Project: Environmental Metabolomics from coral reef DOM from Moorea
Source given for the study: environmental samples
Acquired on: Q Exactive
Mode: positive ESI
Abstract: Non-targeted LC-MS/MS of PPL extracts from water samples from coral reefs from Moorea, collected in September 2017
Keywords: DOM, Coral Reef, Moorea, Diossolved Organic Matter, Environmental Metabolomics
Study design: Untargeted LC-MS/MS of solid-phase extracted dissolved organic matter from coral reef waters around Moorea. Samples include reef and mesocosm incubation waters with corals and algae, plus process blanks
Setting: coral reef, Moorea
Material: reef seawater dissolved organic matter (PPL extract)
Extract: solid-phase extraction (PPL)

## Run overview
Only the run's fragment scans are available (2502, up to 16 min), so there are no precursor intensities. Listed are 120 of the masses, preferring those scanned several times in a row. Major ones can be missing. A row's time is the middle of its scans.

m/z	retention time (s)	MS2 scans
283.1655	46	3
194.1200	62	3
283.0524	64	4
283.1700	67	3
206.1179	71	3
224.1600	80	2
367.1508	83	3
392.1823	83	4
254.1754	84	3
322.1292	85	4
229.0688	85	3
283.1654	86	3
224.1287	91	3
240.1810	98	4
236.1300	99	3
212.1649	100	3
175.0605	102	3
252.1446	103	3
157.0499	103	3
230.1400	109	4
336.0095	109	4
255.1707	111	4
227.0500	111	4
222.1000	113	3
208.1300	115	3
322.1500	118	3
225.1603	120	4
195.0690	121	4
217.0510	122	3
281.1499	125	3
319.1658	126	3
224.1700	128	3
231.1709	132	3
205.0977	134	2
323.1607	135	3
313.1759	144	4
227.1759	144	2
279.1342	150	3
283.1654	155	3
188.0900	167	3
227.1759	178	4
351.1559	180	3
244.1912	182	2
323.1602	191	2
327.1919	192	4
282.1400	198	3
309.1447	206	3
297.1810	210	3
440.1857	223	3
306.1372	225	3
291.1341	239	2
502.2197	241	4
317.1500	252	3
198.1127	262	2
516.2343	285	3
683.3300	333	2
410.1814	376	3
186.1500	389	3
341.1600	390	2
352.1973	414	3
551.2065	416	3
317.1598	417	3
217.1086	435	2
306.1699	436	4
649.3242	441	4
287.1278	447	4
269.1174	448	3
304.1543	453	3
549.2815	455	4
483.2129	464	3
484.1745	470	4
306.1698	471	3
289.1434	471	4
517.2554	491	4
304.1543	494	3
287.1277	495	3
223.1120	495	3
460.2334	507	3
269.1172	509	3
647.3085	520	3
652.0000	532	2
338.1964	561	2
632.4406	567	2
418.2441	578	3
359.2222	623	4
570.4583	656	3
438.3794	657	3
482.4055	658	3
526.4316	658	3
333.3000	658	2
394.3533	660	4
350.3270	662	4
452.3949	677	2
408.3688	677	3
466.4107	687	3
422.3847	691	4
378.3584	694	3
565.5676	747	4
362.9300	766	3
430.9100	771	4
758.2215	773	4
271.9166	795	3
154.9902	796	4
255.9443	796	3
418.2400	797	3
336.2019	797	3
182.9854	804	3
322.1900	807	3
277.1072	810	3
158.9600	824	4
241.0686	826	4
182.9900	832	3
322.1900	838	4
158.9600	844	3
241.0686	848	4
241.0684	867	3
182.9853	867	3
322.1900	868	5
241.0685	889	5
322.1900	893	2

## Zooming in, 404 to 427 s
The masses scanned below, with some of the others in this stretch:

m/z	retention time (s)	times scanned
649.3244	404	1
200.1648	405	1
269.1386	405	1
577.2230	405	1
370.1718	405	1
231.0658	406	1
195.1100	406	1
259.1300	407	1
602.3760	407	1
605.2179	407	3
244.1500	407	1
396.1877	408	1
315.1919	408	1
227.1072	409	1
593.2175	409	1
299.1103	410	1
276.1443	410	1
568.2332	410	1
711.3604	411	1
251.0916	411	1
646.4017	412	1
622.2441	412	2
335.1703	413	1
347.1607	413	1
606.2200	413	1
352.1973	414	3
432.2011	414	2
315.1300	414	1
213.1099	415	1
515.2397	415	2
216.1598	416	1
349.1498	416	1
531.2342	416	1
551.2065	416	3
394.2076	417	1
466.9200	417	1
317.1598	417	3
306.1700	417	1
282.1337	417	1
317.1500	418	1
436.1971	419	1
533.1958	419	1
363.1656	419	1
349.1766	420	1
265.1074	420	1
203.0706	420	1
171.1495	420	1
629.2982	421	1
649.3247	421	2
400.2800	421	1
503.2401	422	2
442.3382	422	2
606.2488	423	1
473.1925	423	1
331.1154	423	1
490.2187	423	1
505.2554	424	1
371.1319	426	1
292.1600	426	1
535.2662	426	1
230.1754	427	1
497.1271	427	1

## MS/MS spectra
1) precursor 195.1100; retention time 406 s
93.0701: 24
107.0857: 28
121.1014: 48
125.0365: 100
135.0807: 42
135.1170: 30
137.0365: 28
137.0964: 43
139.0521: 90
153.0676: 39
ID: Unassigned.

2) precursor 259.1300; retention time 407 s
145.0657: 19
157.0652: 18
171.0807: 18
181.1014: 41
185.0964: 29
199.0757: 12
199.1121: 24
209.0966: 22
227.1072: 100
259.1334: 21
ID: No annotation.

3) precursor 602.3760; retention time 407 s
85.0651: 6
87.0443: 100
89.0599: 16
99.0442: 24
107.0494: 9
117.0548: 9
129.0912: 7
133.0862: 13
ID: Assigned product ions: 99.0442 C5H7O2+, 89.0599 C4H9O2+, 87.0443 C4H7O2+. Likely formula C27H52O13 ([M+NH4]+, ion C27H56NO13+).
Possible structures for C27H52O13 [M+NH4]+ (probability): 16% C=CCOCCOCCOCCOCCOCCOCCOCCOCCOCCOCCOCCOC(C)=O | 8% C#CCOCCOCCOCCOCCOCCOCCOCCOCCOCCOCCOCCOCCO | 5% C=CCOCCOCCOCCOCCOCCOCCOCCOCCOCCOCCOCCC(=O)OC | 71% not listed

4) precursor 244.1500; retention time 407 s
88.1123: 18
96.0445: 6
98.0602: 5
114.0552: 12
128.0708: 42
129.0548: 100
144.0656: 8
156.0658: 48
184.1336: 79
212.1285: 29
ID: Low-mass fragments fit 88.1123 C5H14N+.

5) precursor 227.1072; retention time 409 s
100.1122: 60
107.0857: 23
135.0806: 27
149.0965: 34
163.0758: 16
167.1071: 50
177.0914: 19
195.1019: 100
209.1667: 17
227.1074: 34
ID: Fragments: 177.0914 C11H13O2+, 135.0806 C9H11O+, 107.0857 C8H11+. Best ion formula, uncertain: C15H15O2+.

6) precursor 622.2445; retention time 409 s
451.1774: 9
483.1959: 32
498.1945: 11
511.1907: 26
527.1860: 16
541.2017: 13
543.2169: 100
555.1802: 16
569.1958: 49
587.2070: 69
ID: Neutral losses: H2O + NH3 to 587.2070.

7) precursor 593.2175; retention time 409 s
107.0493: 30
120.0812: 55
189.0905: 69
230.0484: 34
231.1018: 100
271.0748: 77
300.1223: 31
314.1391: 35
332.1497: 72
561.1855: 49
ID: Low-mass fragments fit 120.0812 C8H10N+, 107.0493 C7H7O+.

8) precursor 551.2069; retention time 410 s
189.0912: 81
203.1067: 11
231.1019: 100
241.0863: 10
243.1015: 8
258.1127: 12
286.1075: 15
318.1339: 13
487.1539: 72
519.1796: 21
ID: Neutral losses: CH4O to 519.1796. Best ion formula, uncertain: C26H35N2O9S+.

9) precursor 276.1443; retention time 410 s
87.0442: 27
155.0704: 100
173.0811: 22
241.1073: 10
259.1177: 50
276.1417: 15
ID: Assigned product ions: 259.1177 C12H19O6+, 155.0704 C8H11O3+. The ion is C12H22NO6+.

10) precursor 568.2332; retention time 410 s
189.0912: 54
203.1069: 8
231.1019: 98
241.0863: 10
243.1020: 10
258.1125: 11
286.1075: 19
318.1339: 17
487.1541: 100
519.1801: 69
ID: Tentative formulas, best first: C34H34NO7+, score 0.75; C26H38N3O9S+, score 0.24.

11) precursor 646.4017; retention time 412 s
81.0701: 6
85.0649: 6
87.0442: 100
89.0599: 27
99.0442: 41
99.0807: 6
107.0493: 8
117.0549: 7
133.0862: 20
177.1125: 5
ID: Likely formula C29H56O14 ([M+NH4]+, ion C29H60NO14+).
Possible structures for C29H56O14 [M+NH4]+ (probability): 21% C#CCOCCOCCOCCOCCOCCOCCOCCOCCOCCOCCOCCOCCOCCO | 79% not listed

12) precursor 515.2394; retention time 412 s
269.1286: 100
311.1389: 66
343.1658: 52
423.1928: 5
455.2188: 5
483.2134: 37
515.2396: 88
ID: Neutral losses: CH4O to 483.2134. Tentative formulas, best first: C27H35N2O8+, score 0.76. If C27H35N2O8+: peaks explained: 483.2134 C26H31N2O7+, 455.2188 C25H31N2O6+, 423.1928 C24H27N2O5+, 343.1658 C19H23N2O4+, 311.1389 C18H19N2O3+, 269.1286 C16H17N2O2+.

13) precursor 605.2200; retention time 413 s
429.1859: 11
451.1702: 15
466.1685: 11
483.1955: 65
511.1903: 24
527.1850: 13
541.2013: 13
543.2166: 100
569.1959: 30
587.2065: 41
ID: No annotation.

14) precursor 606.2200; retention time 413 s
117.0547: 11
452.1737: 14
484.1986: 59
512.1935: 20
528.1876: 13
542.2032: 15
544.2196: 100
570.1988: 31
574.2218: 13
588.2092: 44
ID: Neutral losses: H2O to 588.2092, 2 H2O to 570.1988, CH2O2 + H2O to 542.2032. Low-mass fragments fit 117.0547 C5H9O3+. Tentative formulas, best first: C30H40NO8S2+, score 0.10.

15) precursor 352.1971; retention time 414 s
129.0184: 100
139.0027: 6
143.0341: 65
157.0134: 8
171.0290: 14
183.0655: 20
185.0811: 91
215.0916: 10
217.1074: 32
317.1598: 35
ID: Likely formula C15H26O8 ([M+NH4]+, ion C15H30NO8+).

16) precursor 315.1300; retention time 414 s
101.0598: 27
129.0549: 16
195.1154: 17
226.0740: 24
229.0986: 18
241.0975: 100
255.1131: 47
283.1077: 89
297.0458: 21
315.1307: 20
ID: Probably not a sample metabolite as such: calcium adduct ion, CaC12H25N3O2S+.

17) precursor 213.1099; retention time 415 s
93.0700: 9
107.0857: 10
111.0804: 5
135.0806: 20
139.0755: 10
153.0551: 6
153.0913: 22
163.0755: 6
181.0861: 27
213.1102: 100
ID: Best ion formula, uncertain: C9H18NaO4+.

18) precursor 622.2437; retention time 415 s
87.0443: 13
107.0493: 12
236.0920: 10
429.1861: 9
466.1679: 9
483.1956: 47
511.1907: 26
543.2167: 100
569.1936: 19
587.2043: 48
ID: Low-mass fragments fit 107.0493 C7H7O+, 87.0443 C4H7O2+.

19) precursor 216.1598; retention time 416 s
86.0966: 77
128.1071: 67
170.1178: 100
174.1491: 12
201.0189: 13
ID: Best structure, with high confidence: Ethyl 3-(N-butylacetamido)propionate, CCCCN(CCC(=O)OCC)C(C)=O (C11H21NO3, [M+H]+). Class: Carboxylic acids and derivatives.
Possible structures for C11H21NO3 [M+H]+ (probability): 96% Ethyl 3-(N-butylacetamido)propionate, CCCCN(CCC(=O)OCC)C(C)=O | 4% not listed

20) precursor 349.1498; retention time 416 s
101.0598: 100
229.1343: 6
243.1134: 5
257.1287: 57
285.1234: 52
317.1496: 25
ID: Best ion formula, uncertain: C15H25O9+. Another ion of the same compound would help confirm this. Some main peaks are unassigned, so the spectrum may be mixed.

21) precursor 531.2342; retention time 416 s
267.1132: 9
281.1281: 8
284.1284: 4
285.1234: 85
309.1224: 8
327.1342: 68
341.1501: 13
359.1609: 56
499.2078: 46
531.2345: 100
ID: Neutral losses: CH4O to 499.2078. Tentative formulas, best first: C27H35N2O9+, score 0.80. If right, neutral C27H34N2O9, [M+H]+.

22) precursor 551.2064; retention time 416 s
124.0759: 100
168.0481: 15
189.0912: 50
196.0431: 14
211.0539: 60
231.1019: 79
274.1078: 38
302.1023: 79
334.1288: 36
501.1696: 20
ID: Tentative formulas, best first: C26H35N2O9S+, score 0.63. If C26H35N2O9S+: fragment formulas: 231.1019 C14H15O3+, 124.0759 C7H10NO+.

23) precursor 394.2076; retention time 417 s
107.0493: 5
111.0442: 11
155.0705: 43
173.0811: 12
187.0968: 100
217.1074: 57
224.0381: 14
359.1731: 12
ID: Likely formula C17H28O9 ([M+NH4]+, ion C17H32NO9+).
Possible structures for C17H28O9 [M+NH4]+ (probability): 14% COC(=O)CCCCC(=O)OCCOCCOC(=O)CCCCC(=O)O (in silico) | 86% not listed

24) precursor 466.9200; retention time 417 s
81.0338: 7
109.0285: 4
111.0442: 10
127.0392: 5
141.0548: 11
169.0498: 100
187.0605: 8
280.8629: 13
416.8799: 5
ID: Low-mass fragments fit 169.0498 C8H9O4+, 141.0548 C7H9O3+, 111.0442 C6H7O2+, 81.0338 C5H5O+.

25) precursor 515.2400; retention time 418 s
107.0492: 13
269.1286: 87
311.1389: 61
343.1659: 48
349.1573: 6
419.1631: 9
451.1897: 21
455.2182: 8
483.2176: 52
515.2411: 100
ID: Low-mass fragments fit 107.0492 C7H7O+.

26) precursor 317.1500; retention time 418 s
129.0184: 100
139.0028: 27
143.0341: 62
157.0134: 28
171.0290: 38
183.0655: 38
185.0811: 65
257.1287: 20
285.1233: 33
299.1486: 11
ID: Neutral losses: CH4O to 285.1233, C2H4O2 to 257.1287. Fragments: 285.1233 C16H17N2O3+, 257.1287 C15H17N2O2+, 185.0811 C9H13O4+, 183.0655 C9H11O4+, 143.0341 C6H7O4+, 129.0184 C5H5O4+. Likely formula C17H20N2O4 ([M+H]+, ion C17H21N2O4+).

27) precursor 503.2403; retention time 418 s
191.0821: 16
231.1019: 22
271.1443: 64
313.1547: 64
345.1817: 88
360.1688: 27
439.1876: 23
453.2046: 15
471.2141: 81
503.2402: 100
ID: Neutral losses: CH4O to 471.2141. Tentative formulas, best first: C26H35N2O8+, score 0.24.

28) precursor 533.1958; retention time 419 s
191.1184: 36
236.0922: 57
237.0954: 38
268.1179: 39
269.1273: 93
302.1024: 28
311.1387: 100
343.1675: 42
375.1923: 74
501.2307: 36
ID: No confident match or formula.

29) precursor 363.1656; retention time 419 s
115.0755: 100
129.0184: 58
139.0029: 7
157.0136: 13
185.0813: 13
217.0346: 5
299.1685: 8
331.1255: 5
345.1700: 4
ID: Peaks explained: 185.0813 C9H13O4+, 129.0184 C5H5O4+, 115.0755 C6H11O2+. Likely formula C16H26O9 ([M+H]+, ion C16H27O9+). Class: Carboxylic acids and derivatives.

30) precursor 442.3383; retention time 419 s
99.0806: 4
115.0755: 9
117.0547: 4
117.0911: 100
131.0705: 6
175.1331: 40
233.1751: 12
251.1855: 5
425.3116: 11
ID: Neutral losses: NH3 to 425.3116. Assigned ions: 175.1331 C9H19O3+, 117.0911 C6H13O2+. [M+NH4]+ of C21H44O8, probably PPG (7), CC(O)COC(C)COC(C)COC(C)COC(C)COC(C)COC(C)CO.
Possible structures for C21H44O8 [M+NH4]+ (probability): 74% PPG (7), CC(O)COC(C)COC(C)COC(C)COC(C)COC(C)COC(C)CO | 4% CC(O)COCC(C)OCC(C)OCC(C)OCC(C)OCC(C)OCC(C)O | 22% not listed

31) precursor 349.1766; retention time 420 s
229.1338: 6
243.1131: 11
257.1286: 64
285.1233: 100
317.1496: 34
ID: Likely formula C18H24N2O5 ([M+H]+, ion C18H25N2O5+).

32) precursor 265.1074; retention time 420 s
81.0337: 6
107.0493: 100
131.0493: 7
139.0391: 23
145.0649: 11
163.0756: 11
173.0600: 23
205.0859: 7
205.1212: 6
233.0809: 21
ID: Fragments: 173.0600 C11H9O2+, 139.0391 C7H7O3+, 107.0493 C7H7O+. The ion is C14H17O5+.

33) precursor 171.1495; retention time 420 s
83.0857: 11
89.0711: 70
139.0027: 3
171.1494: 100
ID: Peaks explained: 89.0711 C3H9N2O+, 83.0857 C6H11+. Likely formula C9H18N2O ([M+H]+, ion C9H19N2O+).
Possible structures for C9H18N2O [M+H]+ (probability): 14% 3-Cyclohexyl-1,1-dimethylurea, CN(C)C(=O)NC1CCCCC1 | 5% 1-Cyclohexyl-3-ethylurea, CCNC(=O)NC1CCCCC1 | 81% not listed

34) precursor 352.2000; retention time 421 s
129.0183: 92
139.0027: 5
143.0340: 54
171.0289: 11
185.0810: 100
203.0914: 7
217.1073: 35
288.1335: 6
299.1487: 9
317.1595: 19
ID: Low-mass fragments fit 143.0340 C6H7O4+, 129.0183 C5H5O4+.

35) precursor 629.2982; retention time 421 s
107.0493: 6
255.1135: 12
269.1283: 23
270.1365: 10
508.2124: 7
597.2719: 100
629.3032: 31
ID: Neutral losses: CH4O to 597.2719. Low-mass fragments fit 107.0493 C7H7O+.

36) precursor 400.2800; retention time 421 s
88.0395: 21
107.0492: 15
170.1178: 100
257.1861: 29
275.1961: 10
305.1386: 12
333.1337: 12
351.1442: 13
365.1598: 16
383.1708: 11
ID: Likely formula C20H37N3O5 ([M+H]+, ion C20H38N3O5+). A better scan would help confirm this.
Possible structures for C20H37N3O5 [M+H]+ (probability): 13% O=C(NC1CCCCC1)OCCN(CCO)CCOC(=O)NC1CCCCC1 (in silico) | 87% not listed

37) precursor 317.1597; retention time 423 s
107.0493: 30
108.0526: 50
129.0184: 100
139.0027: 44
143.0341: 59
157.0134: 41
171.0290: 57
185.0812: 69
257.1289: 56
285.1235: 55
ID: Comes out with scan 15, and together they fit one molecule, C15H26O8, as [M+NH4]+ there and [M+H-H2O]+ here. The ion is then C15H25O7+.

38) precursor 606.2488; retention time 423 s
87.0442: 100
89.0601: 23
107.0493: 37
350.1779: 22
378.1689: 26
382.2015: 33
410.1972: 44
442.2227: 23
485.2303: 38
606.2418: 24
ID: Low-mass fragments fit 107.0493 C7H7O+, 89.0601 C4H9O2+, 87.0442 C4H7O2+.

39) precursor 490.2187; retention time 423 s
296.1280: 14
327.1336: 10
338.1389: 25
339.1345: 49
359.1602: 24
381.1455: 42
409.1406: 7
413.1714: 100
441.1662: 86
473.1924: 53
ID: Assigned product ions: 441.1662 C23H25N2O7+, 413.1714 C22H25N2O6+. The ion is C24H32N3O8+.

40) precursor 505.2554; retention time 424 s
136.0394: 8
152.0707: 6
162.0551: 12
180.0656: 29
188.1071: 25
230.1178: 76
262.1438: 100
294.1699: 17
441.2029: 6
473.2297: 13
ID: Neutral losses: CH4O to 473.2297. Low-mass fragments fit 152.0707 C8H10NO2+. Tentative formulas, best first: C26H37N2O8+, score 0.38.

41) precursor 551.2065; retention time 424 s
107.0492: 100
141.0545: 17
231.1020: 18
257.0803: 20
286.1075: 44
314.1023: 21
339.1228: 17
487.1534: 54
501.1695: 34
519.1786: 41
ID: Low-mass fragments fit 141.0545 C7H9O3+, 107.0492 C7H7O+. Tentative formulas, best first: C26H35N2O9S+, score 0.36.

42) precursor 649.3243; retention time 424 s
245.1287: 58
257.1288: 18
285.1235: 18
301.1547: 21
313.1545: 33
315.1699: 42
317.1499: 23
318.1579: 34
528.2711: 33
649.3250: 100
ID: Assigned product ions: 528.2711 C28H38N3O7+, 317.1499 C17H21N2O4+, 315.1699 C18H23N2O3+, 313.1545 C18H21N2O3+, 301.1547 C17H21N2O3+, 245.1287 C14H17N2O2+. Likely formula C35H44N4O8 ([M+H]+, ion C35H45N4O8+). Class: Tetrapyrroles and derivatives.

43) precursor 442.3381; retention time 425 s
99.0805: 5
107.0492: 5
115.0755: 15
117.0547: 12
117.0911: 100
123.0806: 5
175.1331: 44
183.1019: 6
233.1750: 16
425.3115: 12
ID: Neutral losses: NH3 to 425.3115. [M+NH4]+ of C21H44O8, probably PPG (7), CC(O)COC(C)COC(C)COC(C)COC(C)COC(C)COC(C)CO. Class: Organooxygen compounds.
Possible structures for C21H44O8 [M+NH4]+ (probability): 73% PPG (7), CC(O)COC(C)COC(C)COC(C)COC(C)COC(C)COC(C)CO | 4% CC(O)COCC(C)OCC(C)OCC(C)OCC(C)OCC(C)OCC(C)O | 23% not listed

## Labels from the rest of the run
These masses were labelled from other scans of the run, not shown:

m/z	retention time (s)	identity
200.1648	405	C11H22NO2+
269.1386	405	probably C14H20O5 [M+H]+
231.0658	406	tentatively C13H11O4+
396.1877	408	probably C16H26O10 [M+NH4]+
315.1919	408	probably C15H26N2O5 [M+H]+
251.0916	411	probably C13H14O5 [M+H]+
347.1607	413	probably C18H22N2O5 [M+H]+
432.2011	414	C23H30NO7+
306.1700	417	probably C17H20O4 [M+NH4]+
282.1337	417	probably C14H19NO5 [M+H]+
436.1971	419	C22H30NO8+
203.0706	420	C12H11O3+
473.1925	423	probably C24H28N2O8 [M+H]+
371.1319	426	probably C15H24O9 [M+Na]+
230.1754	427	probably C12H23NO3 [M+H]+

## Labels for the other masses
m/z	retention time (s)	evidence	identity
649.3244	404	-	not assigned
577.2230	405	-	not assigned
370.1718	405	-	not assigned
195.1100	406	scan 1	not assigned
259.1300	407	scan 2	not assigned
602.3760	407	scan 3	probably C27H52O13 [M+NH4]+
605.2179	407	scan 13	not assigned
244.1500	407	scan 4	not assigned
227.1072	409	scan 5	tentatively C15H15O2+
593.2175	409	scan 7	not assigned
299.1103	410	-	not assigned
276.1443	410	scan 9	C12H22NO6+
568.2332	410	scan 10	not assigned
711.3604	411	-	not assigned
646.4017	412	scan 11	probably C29H56O14 [M+NH4]+
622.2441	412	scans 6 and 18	not assigned
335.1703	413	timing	probably [M+H]+ of the molecule that gives 352.1973 (C15H26O8)
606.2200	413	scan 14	not assigned
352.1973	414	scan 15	probably C15H26O8 [M+NH4]+
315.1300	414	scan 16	probably a calcium adduct ion
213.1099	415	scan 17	tentatively C9H18NaO4+
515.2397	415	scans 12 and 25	not assigned
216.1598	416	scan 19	Ethyl 3-(N-butylacetamido)propionate, C11H21NO3 [M+H]+
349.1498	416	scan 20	tentatively C15H25O9+ (the spectrum may be mixed)
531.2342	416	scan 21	not assigned
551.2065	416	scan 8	tentatively C26H35N2O9S+
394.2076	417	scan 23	probably C17H28O9 [M+NH4]+
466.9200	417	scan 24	not assigned
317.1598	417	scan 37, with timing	probably [M+H-H2O]+ of the molecule that gives 352.1973 (C15H26O8)
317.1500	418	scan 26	probably C17H20N2O4 [M+H]+
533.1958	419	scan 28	not assigned
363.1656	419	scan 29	probably C16H26O9 [M+H]+
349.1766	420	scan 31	probably C18H24N2O5 [M+H]+
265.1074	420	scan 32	C14H17O5+
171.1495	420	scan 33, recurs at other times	probably C9H18N2O [M+H]+ (perhaps background, or a peak's tail)
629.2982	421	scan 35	not assigned
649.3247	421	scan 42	probably C35H44N4O8 [M+H]+
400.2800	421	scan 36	probably C20H37N3O5 [M+H]+
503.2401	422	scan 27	not assigned
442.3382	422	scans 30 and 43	likely PPG (7), C21H44O8 [M+NH4]+, usually a lab contaminant
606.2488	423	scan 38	not assigned
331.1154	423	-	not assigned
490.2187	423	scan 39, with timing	probably [M+NH4]+ of the molecule that gives 473.1925 (C24H28N2O8)
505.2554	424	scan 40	not assigned
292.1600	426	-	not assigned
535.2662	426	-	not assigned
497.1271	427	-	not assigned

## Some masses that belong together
- At 414 s, 3 masses probably come from one molecule, C15H26O8: 352.1973 [M+NH4]+, 335.1703 [M+H]+ and 317.1598 [M+H-H2O]+.
- At 423 s, 2 masses probably come from one molecule, C24H28N2O8: 473.1925 [M+H]+ and 490.2187 [M+NH4]+.